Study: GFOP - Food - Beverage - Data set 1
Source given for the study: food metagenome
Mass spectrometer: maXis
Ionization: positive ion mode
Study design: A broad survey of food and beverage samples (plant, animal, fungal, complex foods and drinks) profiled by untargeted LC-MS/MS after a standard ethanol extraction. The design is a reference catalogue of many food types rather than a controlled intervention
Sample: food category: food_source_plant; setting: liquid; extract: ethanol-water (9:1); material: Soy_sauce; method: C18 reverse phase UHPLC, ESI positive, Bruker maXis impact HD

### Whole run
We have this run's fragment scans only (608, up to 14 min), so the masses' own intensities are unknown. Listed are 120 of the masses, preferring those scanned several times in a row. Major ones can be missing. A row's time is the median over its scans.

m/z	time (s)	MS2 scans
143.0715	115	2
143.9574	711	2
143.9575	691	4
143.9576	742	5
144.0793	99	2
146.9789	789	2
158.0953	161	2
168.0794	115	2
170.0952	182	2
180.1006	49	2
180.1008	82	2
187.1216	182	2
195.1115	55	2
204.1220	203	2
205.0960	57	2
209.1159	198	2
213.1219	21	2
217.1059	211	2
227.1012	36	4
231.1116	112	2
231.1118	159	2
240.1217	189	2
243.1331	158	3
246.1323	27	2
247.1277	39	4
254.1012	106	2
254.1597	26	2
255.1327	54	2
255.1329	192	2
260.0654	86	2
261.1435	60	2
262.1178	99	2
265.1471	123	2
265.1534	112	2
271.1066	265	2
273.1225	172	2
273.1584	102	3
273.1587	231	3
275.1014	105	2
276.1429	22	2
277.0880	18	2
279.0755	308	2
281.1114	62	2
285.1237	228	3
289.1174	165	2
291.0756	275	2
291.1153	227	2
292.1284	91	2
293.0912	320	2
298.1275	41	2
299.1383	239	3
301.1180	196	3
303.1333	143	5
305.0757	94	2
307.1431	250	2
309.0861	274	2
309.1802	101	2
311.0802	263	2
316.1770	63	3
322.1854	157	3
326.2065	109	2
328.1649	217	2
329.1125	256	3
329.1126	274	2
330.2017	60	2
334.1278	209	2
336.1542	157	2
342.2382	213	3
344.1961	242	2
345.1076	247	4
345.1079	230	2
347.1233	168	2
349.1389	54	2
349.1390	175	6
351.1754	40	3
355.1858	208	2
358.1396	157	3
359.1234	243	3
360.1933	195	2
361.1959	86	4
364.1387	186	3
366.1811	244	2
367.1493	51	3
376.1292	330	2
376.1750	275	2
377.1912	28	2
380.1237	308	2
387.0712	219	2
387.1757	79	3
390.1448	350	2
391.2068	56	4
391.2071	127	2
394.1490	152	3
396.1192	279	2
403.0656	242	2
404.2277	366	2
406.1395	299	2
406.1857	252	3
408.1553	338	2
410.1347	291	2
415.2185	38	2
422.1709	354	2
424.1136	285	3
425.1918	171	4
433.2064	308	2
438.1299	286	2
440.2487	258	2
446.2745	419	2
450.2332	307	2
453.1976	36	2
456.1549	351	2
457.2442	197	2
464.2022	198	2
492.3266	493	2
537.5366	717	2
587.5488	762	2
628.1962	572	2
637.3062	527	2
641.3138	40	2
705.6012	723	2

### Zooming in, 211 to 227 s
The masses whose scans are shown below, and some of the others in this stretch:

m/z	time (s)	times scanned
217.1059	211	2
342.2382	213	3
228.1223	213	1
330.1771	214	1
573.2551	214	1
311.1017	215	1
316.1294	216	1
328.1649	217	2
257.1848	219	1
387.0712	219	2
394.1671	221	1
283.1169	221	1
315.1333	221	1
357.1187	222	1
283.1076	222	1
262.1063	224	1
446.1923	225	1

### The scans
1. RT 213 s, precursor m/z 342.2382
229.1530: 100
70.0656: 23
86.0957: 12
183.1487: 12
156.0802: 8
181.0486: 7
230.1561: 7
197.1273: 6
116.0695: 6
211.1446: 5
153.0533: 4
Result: [M+H]+ of C17H31N3O4: diprotin A, CCC(C)C(N)C(=O)N1CCCC1C(=O)NC(C(=O)O)C(C)CC, or an isomer much like it. Likely class: Carboxylic acids and derivatives.
Peak formulas, by exact mass:
- m/z 70.0656 C4H8N+
- m/z 86.0957 C5H12N+
- m/z 116.0695 C5H10NO2+
- m/z 153.0533 C8H9O3+
- m/z 156.0802 C11H10N+
- m/z 181.0486 C9H9O4+
- m/z 183.1487 C10H19N2O+
- m/z 197.1273 C10H17N2O2+
- m/z 229.1530 C11H21N2O3+
Structure candidates for C17H31N3O4 [M+H]+, most likely first:
- diprotin A, CCC(C)C(N)C(=O)N1CCCC1C(=O)NC(C(=O)O)C(C)CC (0.14)
- Leu-Pro-Ile, CCC(C)C(NC(=O)C1CCCN1C(=O)C(N)CC(C)C)C(=O)O (0.04)
- Ile-Pro-Leu, CCC(C)C(N)C(=O)N1CCCC1C(=O)NC(CC(C)C)C(=O)O (0.04)
- none of these (0.78)

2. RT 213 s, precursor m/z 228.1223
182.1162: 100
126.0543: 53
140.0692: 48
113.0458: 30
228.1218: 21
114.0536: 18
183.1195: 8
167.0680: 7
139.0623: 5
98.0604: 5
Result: Ion C11H18NO4+, likely [M+H]+ of C11H17NO4; structure open. Likely class: Carboxylic acids and derivatives.
Peak formulas, by exact mass:
- m/z 98.0604 C5H8NO+
- m/z 114.0536 C5H8NO2+
- m/z 126.0543 C6H8NO2+
- m/z 140.0692 C7H10NO2+
- m/z 167.0680 C9H11O3+
- m/z 182.1162 C10H16NO2+
- m/z 228.1218 C11H18NO4+ (precursor)

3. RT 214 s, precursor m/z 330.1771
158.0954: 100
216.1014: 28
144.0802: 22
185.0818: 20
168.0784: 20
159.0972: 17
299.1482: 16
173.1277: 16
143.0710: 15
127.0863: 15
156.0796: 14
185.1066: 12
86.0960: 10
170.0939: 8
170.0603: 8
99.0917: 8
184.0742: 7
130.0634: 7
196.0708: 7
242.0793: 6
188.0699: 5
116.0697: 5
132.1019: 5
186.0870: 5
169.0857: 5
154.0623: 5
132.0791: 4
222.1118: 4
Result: Ion C18H24N3O3+, likely [M+H]+ of C18H23N3O3; structure open.
Peak formulas, by exact mass:
- m/z 86.0960 C5H12N+
- m/z 99.0917 C5H11N2+
- m/z 116.0697 C5H10NO2+
- m/z 127.0863 C6H11N2O+
- m/z 130.0634 C9H8N+
- m/z 132.0791 C9H10N+
- m/z 132.1019 C6H14NO2+
- m/z 143.0710 C10H9N+•
- m/z 144.0802 C10H10N+
- m/z 156.0796 C11H10N+
- m/z 158.0954 C11H12N+
- m/z 168.0784 C12H10N+
- m/z 169.0857 C9H13O3+
- m/z 170.0939 C12H12N+
- m/z 173.1277 C8H17N2O2+
- m/z 185.0818 C12H11NO+•
- m/z 185.1066 C12H13N2+
- m/z 188.0699 C11H10NO2+
- m/z 196.0708 C8H10N3O3+
- m/z 216.1014 C13H14NO2+
- m/z 222.1118 C12H16NO3+
- m/z 242.0793 C14H12NO3+
Structure candidates for C18H23N3O3 [M+H]+, most likely first:
- CC1NC(C(=O)NC(C(=O)O)C(C)C)Cc2c1[nH]c1ccccc21 (in silico) (0.22)
- none of these (0.78)

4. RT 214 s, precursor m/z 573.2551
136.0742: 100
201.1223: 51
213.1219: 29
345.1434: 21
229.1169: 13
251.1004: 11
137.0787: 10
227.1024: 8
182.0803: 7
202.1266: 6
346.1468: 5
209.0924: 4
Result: Ion C28H37N4O9+, likely [M+H]+ of C28H36N4O9; structure open. Likely class: Polypeptides.
Peak formulas, by exact mass:
- m/z 136.0742 C8H10NO+
- m/z 182.0803 C9H12NO3+
- m/z 201.1223 C9H17N2O3+
- m/z 213.1219 C10H17N2O3+
- m/z 227.1024 C10H15N2O4+
- m/z 229.1169 C10H17N2O4+
- m/z 251.1004 C12H15N2O4+
Structure candidates for C28H36N4O9 [M+H]+, most likely first:
- CCC(C)C(NC(=O)C(N)CC(=O)O)C(=O)NC(Cc1ccc(O)cc1)C(=O)NC(Cc1ccc(O)cc1)C(=O)O (in silico) (0.07)
- CC(C)CC(NC(=O)C(N)CC(=O)O)C(=O)NC(Cc1ccc(O)cc1)C(=O)NC(Cc1ccc(O)cc1)C(=O)O (in silico) (0.06)
- none of these (0.87)

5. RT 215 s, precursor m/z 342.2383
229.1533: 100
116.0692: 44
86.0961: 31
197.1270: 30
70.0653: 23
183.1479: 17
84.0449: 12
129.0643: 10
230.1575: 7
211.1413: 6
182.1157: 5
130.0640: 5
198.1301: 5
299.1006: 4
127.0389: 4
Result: Ion C17H32N3O4+, likely [M+H]+ of C17H31N3O4; structure open.
Peak formulas, by exact mass:
- m/z 70.0653 C4H8N+
- m/z 86.0961 C5H12N+
- m/z 116.0692 C5H10NO2+
- m/z 127.0389 C6H7O3+
- m/z 129.0643 C5H9N2O2+
- m/z 130.0640 C9H8N+
- m/z 182.1157 C10H16NO2+
- m/z 183.1479 C10H19N2O+
- m/z 197.1270 C10H17N2O2+
- m/z 211.1413 C11H19N2O2+
- m/z 229.1533 C11H21N2O3+

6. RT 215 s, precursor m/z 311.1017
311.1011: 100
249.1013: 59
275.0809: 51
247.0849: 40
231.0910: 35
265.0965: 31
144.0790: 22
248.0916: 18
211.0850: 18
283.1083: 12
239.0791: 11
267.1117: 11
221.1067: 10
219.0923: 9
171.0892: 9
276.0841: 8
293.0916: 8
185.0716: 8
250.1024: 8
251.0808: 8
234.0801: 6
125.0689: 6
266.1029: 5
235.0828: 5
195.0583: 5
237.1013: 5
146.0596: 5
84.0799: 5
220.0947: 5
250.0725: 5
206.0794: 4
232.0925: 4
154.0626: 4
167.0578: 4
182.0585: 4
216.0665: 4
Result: Ion C17H15N2O4+, likely [M+H]+ of C17H14N2O4; structure open.
Peak formulas, by exact mass:
- m/z 125.0689 C6H9N2O+
- m/z 144.0790 C10H10N+
- m/z 146.0596 C9H8NO+
- m/z 167.0578 C11H7N2+
- m/z 171.0892 C11H11N2+
- m/z 182.0585 C12H8NO+
- m/z 206.0794 C11H12NO3+
- m/z 211.0850 C13H11N2O+
- m/z 221.1067 C15H13N2+
- m/z 231.0910 C16H11N2+
- m/z 237.1013 C15H13N2O+
- m/z 239.0791 C14H11N2O2+
- m/z 247.0849 C16H11N2O+
- m/z 248.0916 C16H12N2O+•
- m/z 249.1013 C16H13N2O+
- m/z 251.0808 C15H11N2O2+
- m/z 265.0965 C16H13N2O2+
- m/z 267.1117 C16H15N2O2+
- m/z 275.0809 C17H11N2O2+
- m/z 293.0916 C17H13N2O3+
- m/z 311.1011 C17H15N2O4+ (precursor)

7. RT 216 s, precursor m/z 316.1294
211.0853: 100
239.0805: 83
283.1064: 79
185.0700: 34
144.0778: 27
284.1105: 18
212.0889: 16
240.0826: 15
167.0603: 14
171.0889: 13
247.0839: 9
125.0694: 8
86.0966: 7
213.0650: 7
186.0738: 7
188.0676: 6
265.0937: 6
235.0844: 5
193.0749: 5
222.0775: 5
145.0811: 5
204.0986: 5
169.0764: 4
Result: Ion formula probably C16H18N3O4+.
Peak formulas, by exact mass:
- m/z 86.0966 C5H12N+
- m/z 125.0694 C6H9N2O+
- m/z 185.0700 C11H9N2O+
- m/z 193.0749 C13H9N2+
- m/z 211.0853 C13H11N2O+
- m/z 213.0650 C12H9N2O2+
- m/z 235.0844 C15H11N2O+
- m/z 239.0805 C14H11N2O2+
Structure candidates for C16H17N3O4 [M+H]+, most likely first:
- PyroGlu-Trp, O=C1CCC(C(=O)NC(Cc2c[nH]c3ccccc23)C(=O)O)N1 (0.21)
- none of these (0.79)

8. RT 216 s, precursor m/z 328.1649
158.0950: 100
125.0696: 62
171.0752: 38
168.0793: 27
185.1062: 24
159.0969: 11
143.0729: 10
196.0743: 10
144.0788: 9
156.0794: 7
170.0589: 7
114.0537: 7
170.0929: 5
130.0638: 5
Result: Ion C18H22N3O3+, likely [M+H]+ of C18H21N3O3; structure open. Likely class: Harmala alkaloids.
Peak formulas, by exact mass:
- m/z 114.0537 C5H8NO2+
- m/z 125.0696 C6H9N2O+
- m/z 130.0638 C9H8N+
- m/z 143.0729 C10H9N+•
- m/z 144.0788 C10H10N+
- m/z 156.0794 C11H10N+
- m/z 158.0950 C11H12N+
- m/z 168.0793 C12H10N+
- m/z 170.0589 C11H8NO+
- m/z 171.0752 C7H11N2O3+
- m/z 185.1062 C12H13N2+
- m/z 196.0743 C13H10NO+
Structure candidates for C18H21N3O3 [M+H]+, most likely first:
- CC1NC(C(=O)N2CCCC2C(=O)O)Cc2c1[nH]c1ccccc21 (in silico) (0.17)
- none of these (0.83)

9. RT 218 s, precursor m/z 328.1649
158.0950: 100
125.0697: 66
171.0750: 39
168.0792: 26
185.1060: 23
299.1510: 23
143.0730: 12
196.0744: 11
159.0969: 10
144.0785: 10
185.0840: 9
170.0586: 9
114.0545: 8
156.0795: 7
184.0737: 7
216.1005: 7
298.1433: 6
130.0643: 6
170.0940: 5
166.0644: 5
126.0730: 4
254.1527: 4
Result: Ion C18H22N3O3+, likely [M+H]+ of C18H21N3O3; structure open.
Peak formulas, by exact mass:
- m/z 114.0545 C5H8NO2+
- m/z 125.0697 C6H9N2O+
- m/z 130.0643 C9H8N+
- m/z 144.0785 C10H10N+
- m/z 156.0795 C11H10N+
- m/z 158.0950 C11H12N+
- m/z 166.0644 C12H8N+
- m/z 168.0792 C12H10N+
- m/z 170.0586 C11H8NO+
- m/z 170.0940 C12H12N+
- m/z 171.0750 C7H11N2O3+
- m/z 185.1060 C12H13N2+
- m/z 196.0744 C13H10NO+
- m/z 216.1005 C13H14NO2+
- m/z 254.1527 C17H20NO+
Structure candidates for C18H21N3O3 [M+H]+, most likely first:
- CC1NC(C(=O)N2CCCC2C(=O)O)Cc2c1[nH]c1ccccc21 (in silico) (0.17)
- none of these (0.83)

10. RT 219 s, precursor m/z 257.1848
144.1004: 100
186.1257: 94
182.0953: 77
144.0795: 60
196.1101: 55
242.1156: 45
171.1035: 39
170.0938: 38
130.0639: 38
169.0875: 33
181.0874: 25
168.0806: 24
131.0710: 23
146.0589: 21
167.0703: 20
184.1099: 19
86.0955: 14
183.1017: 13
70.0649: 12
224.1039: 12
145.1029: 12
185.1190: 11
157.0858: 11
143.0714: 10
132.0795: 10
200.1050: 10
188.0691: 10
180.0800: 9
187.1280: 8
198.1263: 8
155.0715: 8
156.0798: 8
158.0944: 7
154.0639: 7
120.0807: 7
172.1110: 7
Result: Ion C13H25N2O3+, likely [M+H]+ of C13H24N2O3; structure open. This scan alone may not settle the call.
Peak formulas, by exact mass:
- m/z 70.0649 C4H8N+
- m/z 86.0955 C5H12N+
- m/z 120.0807 C8H10N+
- m/z 130.0639 C9H8N+
- m/z 131.0710 C9H9N+•
- m/z 132.0795 C9H10N+
- m/z 143.0714 C10H9N+•
- m/z 144.0795 C10H10N+
- m/z 144.1004 C7H14NO2+
- m/z 157.0858 C8H13O3+
- m/z 158.0944 C11H12N+
- m/z 171.1035 C12H13N+•
- m/z 172.1110 C12H14N+
- m/z 185.1190 C13H15N+•
- m/z 186.1257 C13H16N+
Structure candidates for C13H24N2O3 [M+H]+, most likely first:
- CC(C)CC(NC(C)C(=O)N1CCCC1)C(=O)O (0.37)
- none of these (0.63)

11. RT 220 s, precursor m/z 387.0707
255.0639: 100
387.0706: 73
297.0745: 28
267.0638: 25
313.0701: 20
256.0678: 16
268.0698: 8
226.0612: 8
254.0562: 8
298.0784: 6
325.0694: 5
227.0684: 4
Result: [M+H]+ of C19H14O9; best candidate, uncertain: Shoyuflavone A, O=C(O)C(O)C(Oc1ccc2c(=O)c(-c3ccc(O)cc3)coc2c1)C(=O)O. Likely class: Isoflavonoids.
Peak formulas, by exact mass:
- m/z 227.0684 C14H11O3+
- m/z 255.0639 C15H11O4+
- m/z 267.0638 C16H11O4+
- m/z 297.0745 C17H13O5+
- m/z 313.0701 C17H13O6+
- m/z 325.0694 C18H13O6+
- m/z 387.0706 C19H15O9+ (precursor)
Structure candidates for C19H14O9 [M+H]+, most likely first:
- Shoyuflavone A, O=C(O)C(O)C(Oc1ccc2c(=O)c(-c3ccc(O)cc3)coc2c1)C(=O)O (0.59)
- none of these (0.41)

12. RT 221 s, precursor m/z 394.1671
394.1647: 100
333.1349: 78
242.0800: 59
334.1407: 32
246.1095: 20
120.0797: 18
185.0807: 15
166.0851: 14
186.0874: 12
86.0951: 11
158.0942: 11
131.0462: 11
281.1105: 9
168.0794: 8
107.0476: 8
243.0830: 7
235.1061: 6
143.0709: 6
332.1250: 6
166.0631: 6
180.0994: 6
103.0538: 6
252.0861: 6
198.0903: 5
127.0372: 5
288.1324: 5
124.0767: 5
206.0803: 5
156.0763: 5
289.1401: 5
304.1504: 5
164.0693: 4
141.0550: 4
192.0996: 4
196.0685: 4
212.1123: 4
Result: Fragments with one fitting formula: 120.0797 C8H10N+, 103.0538 C8H7+, 86.0951 C5H12N+. Often a marker: 120.0797 (phenylalanine immonium); isomers are possible. Formula: undetermined. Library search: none.

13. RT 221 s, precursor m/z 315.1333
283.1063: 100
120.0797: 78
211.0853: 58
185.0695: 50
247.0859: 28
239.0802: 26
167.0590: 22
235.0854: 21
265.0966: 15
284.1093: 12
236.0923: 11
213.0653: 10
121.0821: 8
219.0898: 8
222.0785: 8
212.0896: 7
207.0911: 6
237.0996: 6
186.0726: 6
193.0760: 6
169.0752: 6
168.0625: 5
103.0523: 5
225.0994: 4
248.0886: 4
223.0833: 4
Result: Ion C17H19N2O4+, likely [M+H]+ of C17H18N2O4; structure open. Likely class: Harmala alkaloids.
Peak formulas, by exact mass:
- m/z 103.0523 C8H7+
- m/z 120.0797 C8H10N+
- m/z 167.0590 C11H7N2+
- m/z 169.0752 C11H9N2+
- m/z 185.0695 C11H9N2O+
- m/z 207.0911 C14H11N2+
- m/z 211.0853 C13H11N2O+
- m/z 213.0653 C12H9N2O2+
- m/z 219.0898 C15H11N2+
- m/z 223.0833 C14H11N2O+
- m/z 225.0994 C14H13N2O+
- m/z 235.0854 C15H11N2O+
- m/z 236.0923 C15H12N2O+•
- m/z 237.0996 C15H13N2O+
- m/z 239.0802 C14H11N2O2+
- m/z 247.0859 C16H11N2O+
- m/z 265.0966 C16H13N2O2+
- m/z 283.1063 C16H15N2O3+
Structure candidates for C17H18N2O4 [M+H]+, most likely first:
- COC(CC(=O)c1nccc2c1[nH]c1ccccc12)C(O)CO (in silico) (0.13)
- none of these (0.87)

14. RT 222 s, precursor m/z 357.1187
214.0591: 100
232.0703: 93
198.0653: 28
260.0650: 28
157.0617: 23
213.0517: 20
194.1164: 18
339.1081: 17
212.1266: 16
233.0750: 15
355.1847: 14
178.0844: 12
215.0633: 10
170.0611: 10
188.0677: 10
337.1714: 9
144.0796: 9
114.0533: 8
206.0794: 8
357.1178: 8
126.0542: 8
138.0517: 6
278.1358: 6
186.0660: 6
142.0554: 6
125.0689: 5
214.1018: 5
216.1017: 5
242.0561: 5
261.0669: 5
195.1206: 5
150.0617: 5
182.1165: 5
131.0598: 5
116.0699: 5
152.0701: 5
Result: Precursor loses H2O to 339.1081. Fragments with one fitting formula: 144.0796 C10H10N+. Ranked ion formulas (unconfirmed): C15H22N2O6P+ 0.49. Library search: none.

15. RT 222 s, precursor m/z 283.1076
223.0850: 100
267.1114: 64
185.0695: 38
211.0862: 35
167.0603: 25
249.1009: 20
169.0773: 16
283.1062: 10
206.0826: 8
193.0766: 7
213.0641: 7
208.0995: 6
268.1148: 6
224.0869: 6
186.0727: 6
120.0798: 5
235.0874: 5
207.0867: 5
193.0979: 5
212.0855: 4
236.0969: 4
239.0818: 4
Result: Ion C16H15N2O3+, likely [M+H]+ of C16H14N2O3; structure open.
Peak formulas, by exact mass:
- m/z 120.0798 C8H10N+
- m/z 185.0695 C11H9N2O+
- m/z 211.0862 C13H11N2O+
- m/z 213.0641 C12H9N2O2+
- m/z 223.0850 C14H11N2O+
- m/z 283.1062 C16H15N2O3+ (precursor)

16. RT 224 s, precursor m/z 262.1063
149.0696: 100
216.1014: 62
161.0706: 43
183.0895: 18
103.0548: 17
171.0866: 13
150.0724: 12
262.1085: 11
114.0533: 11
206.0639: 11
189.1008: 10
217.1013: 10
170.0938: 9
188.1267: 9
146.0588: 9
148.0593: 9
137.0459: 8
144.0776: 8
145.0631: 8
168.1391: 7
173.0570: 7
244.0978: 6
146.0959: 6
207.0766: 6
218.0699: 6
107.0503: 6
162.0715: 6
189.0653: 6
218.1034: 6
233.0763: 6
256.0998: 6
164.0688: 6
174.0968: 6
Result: Ion C14H16NO4+, likely [M+H]+ of C14H15NO4; structure open.

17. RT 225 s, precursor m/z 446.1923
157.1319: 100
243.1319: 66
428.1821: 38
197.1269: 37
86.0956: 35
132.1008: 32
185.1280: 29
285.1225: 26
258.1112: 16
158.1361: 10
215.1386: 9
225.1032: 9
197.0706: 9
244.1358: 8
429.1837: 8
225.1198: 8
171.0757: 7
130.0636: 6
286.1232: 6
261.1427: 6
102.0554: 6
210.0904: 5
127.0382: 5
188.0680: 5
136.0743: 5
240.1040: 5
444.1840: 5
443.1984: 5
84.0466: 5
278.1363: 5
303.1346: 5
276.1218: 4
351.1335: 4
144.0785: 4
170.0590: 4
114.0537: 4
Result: Precursor loses H2O to 428.1821. Fragments with one fitting formula: 130.0636 C9H8N+, 86.0956 C5H12N+. Ranked ion formulas (unconfirmed): C19H32N3O7S+ 0.16. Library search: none.

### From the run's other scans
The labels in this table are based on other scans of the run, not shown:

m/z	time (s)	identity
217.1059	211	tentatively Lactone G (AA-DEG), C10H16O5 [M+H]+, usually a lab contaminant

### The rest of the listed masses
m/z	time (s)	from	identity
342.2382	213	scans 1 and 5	diprotin A or an isomer, C17H31N3O4 [M+H]+
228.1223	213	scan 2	probably C11H17NO4 [M+H]+
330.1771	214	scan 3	probably C18H23N3O3 [M+H]+
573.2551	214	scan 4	probably C28H36N4O9 [M+H]+
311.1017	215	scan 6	probably C17H14N2O4 [M+H]+
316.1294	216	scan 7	tentatively C16H18N3O4+
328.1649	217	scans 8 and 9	probably C18H21N3O3 [M+H]+
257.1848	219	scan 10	probably C13H24N2O3 [M+H]+
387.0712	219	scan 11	tentatively Shoyuflavone A, C19H14O9 [M+H]+
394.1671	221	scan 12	not assigned
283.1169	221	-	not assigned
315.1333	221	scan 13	probably C17H18N2O4 [M+H]+
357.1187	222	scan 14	not assigned
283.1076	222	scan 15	probably C16H14N2O3 [M+H]+
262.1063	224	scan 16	probably C14H15NO4 [M+H]+
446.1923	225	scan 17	not assigned